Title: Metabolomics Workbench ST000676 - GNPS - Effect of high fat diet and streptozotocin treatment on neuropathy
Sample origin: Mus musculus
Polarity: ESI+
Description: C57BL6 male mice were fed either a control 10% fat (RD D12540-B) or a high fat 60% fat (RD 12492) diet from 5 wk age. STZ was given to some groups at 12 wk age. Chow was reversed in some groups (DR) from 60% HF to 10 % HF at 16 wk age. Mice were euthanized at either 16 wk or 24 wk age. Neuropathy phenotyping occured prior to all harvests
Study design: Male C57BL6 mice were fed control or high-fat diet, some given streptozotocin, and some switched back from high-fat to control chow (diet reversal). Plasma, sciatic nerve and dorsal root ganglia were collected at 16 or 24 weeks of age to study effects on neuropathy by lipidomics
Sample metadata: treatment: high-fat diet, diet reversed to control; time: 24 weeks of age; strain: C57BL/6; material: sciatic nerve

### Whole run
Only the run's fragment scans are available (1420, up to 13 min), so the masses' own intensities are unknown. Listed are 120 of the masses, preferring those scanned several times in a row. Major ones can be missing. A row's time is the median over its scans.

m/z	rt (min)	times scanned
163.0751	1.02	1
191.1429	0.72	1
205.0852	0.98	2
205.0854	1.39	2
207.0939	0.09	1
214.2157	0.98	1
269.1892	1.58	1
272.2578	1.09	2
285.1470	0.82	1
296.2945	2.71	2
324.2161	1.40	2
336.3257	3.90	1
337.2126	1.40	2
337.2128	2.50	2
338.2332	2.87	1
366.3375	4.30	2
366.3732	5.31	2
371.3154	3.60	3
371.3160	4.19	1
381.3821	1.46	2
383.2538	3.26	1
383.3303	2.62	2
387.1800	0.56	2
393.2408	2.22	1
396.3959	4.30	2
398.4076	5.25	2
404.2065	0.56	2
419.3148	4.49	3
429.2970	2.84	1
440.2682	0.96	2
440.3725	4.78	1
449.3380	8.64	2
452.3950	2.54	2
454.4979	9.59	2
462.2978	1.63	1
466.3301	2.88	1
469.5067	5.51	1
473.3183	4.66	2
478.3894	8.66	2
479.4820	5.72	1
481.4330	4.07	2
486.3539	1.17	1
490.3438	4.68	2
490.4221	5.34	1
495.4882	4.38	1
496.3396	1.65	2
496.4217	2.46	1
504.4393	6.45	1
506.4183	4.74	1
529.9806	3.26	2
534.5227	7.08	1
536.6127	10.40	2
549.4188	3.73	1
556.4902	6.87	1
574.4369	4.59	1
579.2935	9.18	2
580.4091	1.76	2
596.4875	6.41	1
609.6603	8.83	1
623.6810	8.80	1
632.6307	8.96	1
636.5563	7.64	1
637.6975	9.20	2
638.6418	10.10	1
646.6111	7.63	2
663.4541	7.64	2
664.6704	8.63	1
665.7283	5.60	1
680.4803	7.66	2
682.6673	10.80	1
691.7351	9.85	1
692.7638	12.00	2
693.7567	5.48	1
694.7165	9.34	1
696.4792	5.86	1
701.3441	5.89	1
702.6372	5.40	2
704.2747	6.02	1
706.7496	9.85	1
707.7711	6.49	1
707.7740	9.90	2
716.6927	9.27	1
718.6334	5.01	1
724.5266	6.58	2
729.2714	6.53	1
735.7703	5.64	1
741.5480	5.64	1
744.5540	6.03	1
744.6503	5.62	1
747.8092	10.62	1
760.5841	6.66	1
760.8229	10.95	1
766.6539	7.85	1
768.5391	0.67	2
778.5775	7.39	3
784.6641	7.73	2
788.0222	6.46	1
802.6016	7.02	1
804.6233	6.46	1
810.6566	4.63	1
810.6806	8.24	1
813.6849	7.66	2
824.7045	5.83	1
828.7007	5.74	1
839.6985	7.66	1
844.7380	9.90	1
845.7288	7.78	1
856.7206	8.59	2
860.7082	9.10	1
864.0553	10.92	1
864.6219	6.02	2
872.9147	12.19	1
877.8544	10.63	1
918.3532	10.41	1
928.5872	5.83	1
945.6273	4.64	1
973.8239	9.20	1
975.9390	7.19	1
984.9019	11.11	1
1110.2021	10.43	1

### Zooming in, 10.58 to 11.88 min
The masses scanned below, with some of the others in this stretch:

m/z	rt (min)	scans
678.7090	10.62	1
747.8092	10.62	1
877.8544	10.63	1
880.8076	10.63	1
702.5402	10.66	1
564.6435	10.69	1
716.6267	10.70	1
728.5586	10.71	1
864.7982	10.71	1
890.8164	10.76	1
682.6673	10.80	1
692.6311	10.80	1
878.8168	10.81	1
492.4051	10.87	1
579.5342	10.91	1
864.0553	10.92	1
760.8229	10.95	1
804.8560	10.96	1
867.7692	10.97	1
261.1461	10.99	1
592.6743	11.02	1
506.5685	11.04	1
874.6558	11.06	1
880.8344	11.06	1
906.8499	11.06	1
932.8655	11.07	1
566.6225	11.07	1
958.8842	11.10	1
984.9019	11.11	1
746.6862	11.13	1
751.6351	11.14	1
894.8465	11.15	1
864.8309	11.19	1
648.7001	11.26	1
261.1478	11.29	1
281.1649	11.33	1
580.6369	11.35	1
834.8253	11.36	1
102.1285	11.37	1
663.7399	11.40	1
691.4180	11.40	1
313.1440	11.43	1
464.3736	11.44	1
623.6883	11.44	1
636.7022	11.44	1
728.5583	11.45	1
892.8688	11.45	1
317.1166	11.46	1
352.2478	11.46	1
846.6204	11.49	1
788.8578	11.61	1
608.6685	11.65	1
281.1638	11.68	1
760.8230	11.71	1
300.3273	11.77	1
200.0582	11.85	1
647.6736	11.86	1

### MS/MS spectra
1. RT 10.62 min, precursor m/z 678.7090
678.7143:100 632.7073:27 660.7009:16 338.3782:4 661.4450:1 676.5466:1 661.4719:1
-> Ion formula probably C45H92NO2+. (p = 0.66).
Ranked candidates for C45H91NO2 [M+H]+:
  2-[di(henicosyl)amino]propanoic acid, CCCCCCCCCCCCCCCCCCCCCN(CCCCCCCCCCCCCCCCCCCCC)C(C)C(=O)O (7%)
  2-[di(icosyl)amino]pentanoic acid, CCCCCCCCCCCCCCCCCCCCN(CCCCCCCCCCCCCCCCCCCC)C(CCC)C(=O)O (4%)
  not listed (89%)
Peak assignments:
  678.7143: precursor
  660.7009: C45H90NO+
  632.7073: C44H90N+
  338.3782: C23H48N+

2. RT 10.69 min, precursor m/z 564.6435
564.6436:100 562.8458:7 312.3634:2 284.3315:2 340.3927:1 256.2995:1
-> Ion formula probably C39H82N+.

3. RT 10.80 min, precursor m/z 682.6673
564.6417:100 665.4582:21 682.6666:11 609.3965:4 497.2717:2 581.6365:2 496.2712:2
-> Ranked ion formulas (unconfirmed): C43H88NO4+, score 0.35. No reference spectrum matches.

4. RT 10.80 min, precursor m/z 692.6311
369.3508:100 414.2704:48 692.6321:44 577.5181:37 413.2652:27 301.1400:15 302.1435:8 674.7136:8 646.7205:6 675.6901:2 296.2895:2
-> Ion formula probably C47H82NO2+. (p = 0.86). Class: Steroids and steroid derivatives.
Peak assignments:
  692.6321: precursor
  577.5181: C40H67NO+•
  369.3508: C27H45+

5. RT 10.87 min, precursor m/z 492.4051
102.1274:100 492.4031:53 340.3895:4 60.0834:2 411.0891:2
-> Ion formula probably C30H54NO4+. (p = 0.81)

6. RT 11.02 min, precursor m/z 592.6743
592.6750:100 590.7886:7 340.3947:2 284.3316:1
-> Ion formula probably C41H86N+.

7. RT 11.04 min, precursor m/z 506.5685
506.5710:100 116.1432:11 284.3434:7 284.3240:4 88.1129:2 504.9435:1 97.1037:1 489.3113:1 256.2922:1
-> By mass alone: 116.1432 C7H18N+, 88.1129 C5H14N+. Formula: undetermined. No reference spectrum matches.

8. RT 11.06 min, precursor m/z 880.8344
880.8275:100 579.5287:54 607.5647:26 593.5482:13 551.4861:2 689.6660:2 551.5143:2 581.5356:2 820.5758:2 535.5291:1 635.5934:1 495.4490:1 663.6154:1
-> Ion formula C55H110NO6+; adduct and structure open.

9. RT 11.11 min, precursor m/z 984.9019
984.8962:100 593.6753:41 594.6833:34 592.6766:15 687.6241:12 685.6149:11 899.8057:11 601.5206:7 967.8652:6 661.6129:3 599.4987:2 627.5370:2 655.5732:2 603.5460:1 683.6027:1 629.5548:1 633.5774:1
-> Ion formula C63H118NO6+; adduct and structure open.

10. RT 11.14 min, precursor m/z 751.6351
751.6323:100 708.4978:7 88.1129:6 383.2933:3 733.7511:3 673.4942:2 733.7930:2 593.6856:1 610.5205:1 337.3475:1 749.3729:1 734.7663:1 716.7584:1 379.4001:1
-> Ion formula C51H84NaO2+; adduct and structure open. This ion alone may not settle the call.

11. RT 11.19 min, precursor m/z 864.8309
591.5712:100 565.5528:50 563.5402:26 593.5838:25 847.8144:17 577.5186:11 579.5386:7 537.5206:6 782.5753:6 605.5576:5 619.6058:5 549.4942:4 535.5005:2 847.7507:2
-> [M+NH4]+ of C55H106O5. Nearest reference: TG O-52:1; the fit is partial. Only the total of carbons and double bonds is known. Belongs to ether triacylglycerol.
Peak assignments:
  619.6058: C41H79O3+
  591.5712: C39H75O3+
  565.5528: C37H73O3+
  537.5206: C35H69O3+

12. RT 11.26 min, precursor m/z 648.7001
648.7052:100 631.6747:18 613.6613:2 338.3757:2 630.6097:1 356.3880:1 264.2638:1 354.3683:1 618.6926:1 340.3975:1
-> Ion formula C44H90NO+; adduct and structure open. (p = 0.92).
Peak assignments:
  648.7052: precursor
  631.6747: C44H87O+
  613.6613: C44H85+
  356.3880: C23H50NO+

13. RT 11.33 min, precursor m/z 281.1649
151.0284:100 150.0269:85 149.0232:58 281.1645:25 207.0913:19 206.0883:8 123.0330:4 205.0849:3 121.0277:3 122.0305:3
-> Ion formula probably C16H23O4+. What was isolated is the M+2 isotope of that ion.

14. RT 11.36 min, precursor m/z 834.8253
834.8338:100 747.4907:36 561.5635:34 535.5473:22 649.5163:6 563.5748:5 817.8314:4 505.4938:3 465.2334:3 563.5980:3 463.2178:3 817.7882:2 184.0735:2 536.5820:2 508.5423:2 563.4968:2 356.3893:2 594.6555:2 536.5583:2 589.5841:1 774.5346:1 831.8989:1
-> Ion formula probably C54H108NO4+. This ion alone may not settle the call. (p = 0.63).
Peak assignments:
  834.8338: precursor
  594.6555: C40H84NO+
  563.5748: C38H75O2+
  561.5635: C38H73O2+
  535.5473: C36H71O2+
  508.5423: C34H70NO+
  356.3893: C23H50NO+

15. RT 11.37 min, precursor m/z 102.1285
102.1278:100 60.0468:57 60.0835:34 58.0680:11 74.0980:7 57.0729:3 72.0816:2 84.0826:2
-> Ion formula probably C6H16N+. Some main peaks are unassigned, so the spectrum may be mixed.

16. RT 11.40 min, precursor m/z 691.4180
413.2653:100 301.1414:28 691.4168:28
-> Ion formula probably C40H60NaO8+. (p = 0.90).
Peak assignments:
  691.4168: precursor
  413.2653: C24H38NaO4+
  301.1414: C16H22NaO4+

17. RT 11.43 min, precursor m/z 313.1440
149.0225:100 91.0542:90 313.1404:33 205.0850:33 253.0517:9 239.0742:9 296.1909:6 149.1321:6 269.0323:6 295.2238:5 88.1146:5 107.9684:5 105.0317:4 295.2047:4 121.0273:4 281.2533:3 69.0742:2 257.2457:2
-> Ion formula probably C19H21O4+. A better scan would help confirm this. (p = 0.64).
Ranked candidates for C19H20O4 [M+H]+:
  Benzyl butyl phthalate, CCCCOC(=O)c1ccccc1C(=O)OCc1ccccc1 (31%)
  not listed (69%)
Peak assignments:
  313.1404: precursor
  205.0850: C12H13O3+
  149.1321: C11H17+
  149.0225: C8H5O3+
  91.0542: C7H7+

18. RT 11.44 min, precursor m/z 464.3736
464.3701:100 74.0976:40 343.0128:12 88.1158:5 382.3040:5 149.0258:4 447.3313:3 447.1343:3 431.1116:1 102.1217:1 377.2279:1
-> Ion formula probably C28H50NO4+. A better scan would help confirm this.

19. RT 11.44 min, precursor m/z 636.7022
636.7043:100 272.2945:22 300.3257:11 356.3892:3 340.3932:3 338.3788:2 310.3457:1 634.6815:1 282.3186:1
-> Ranked ion formulas (unconfirmed): C43H90NO+, score 0.87. If C43H90NO+: assigned ions: 356.3892 C23H50NO+, 340.3932 C23H50N+, 338.3788 C23H48N+, 310.3457 C21H44N+, 300.3257 C19H42NO+, 272.2945 C17H38NO+. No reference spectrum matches.

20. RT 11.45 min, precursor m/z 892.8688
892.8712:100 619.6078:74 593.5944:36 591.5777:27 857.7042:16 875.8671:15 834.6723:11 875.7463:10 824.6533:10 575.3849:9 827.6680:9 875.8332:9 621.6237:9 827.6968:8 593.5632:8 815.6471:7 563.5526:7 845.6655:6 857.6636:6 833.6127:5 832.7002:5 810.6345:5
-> Ion formula probably C57H114NO5+.

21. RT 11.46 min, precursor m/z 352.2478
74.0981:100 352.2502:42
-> Ion formula C20H34NO4+; adduct and structure open. A better scan would help confirm this.

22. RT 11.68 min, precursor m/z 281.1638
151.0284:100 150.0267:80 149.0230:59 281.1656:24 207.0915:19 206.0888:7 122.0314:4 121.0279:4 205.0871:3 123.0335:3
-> Ion formula probably C16H23O4+. What was isolated is the M+2 isotope of that ion.

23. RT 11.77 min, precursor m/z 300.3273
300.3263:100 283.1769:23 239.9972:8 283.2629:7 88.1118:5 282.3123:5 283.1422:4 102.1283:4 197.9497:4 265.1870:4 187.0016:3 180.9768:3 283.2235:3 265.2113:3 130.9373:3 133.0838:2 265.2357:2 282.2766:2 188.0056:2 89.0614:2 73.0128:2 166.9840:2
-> Ion formula probably C19H42NO+. The call may need more than this one scan.

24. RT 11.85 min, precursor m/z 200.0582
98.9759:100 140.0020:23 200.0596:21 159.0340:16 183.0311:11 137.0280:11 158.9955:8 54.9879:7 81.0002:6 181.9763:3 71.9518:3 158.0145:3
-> Likely calcium adduct ion: CaC7H14NO3+. (p = 0.58)

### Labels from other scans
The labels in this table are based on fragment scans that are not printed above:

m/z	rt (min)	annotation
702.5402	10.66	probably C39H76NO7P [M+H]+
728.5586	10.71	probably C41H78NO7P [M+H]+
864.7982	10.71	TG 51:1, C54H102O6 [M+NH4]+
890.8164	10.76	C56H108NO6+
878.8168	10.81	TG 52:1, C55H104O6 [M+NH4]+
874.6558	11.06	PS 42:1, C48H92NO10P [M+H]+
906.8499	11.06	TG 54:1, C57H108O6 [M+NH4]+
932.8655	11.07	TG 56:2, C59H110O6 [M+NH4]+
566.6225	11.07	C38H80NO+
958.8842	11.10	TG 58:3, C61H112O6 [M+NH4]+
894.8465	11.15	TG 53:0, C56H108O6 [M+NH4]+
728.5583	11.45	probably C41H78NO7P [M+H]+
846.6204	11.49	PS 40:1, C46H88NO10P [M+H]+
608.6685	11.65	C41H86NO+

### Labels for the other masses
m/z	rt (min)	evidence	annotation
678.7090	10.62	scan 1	tentatively C45H92NO2+
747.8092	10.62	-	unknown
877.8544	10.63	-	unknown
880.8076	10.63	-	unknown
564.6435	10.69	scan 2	tentatively C39H82N+
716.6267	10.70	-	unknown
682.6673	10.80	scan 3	unknown
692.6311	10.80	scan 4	tentatively C47H82NO2+
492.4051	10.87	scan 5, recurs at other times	tentatively C30H54NO4+ (perhaps background, or a peak's tail)
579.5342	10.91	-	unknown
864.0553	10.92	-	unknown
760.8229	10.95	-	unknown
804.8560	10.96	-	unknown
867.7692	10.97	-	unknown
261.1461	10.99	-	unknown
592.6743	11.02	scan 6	tentatively C41H86N+
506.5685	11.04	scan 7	unknown
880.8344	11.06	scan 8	probably C55H110NO6+
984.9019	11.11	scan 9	probably C63H118NO6+
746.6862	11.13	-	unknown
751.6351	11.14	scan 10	probably C51H84NaO2+
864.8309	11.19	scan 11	tentatively TG O-52:1 or an isomer, C55H106O5 [M+NH4]+
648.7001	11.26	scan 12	C44H90NO+
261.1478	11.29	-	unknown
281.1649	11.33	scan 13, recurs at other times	perhaps an isotope peak of C16H23O4+ (perhaps background, or a peak's tail)
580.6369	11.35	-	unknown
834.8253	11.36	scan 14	tentatively C54H108NO4+
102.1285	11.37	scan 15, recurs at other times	tentatively C6H16N+ (the spectrum may be mixed) (perhaps background, or a peak's tail)
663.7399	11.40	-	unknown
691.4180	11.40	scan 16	tentatively C40H60NaO8+
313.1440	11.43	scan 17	tentatively C19H21O4+
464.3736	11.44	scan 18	tentatively C28H50NO4+
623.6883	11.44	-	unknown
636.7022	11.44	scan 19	unknown
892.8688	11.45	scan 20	tentatively C57H114NO5+
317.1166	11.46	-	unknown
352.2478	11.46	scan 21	probably C20H34NO4+
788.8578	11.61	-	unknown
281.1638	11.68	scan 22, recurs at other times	perhaps an isotope peak of C16H23O4+ (perhaps background, or a peak's tail)
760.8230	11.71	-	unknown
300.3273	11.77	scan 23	tentatively C19H42NO+
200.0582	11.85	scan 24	probably a calcium adduct ion
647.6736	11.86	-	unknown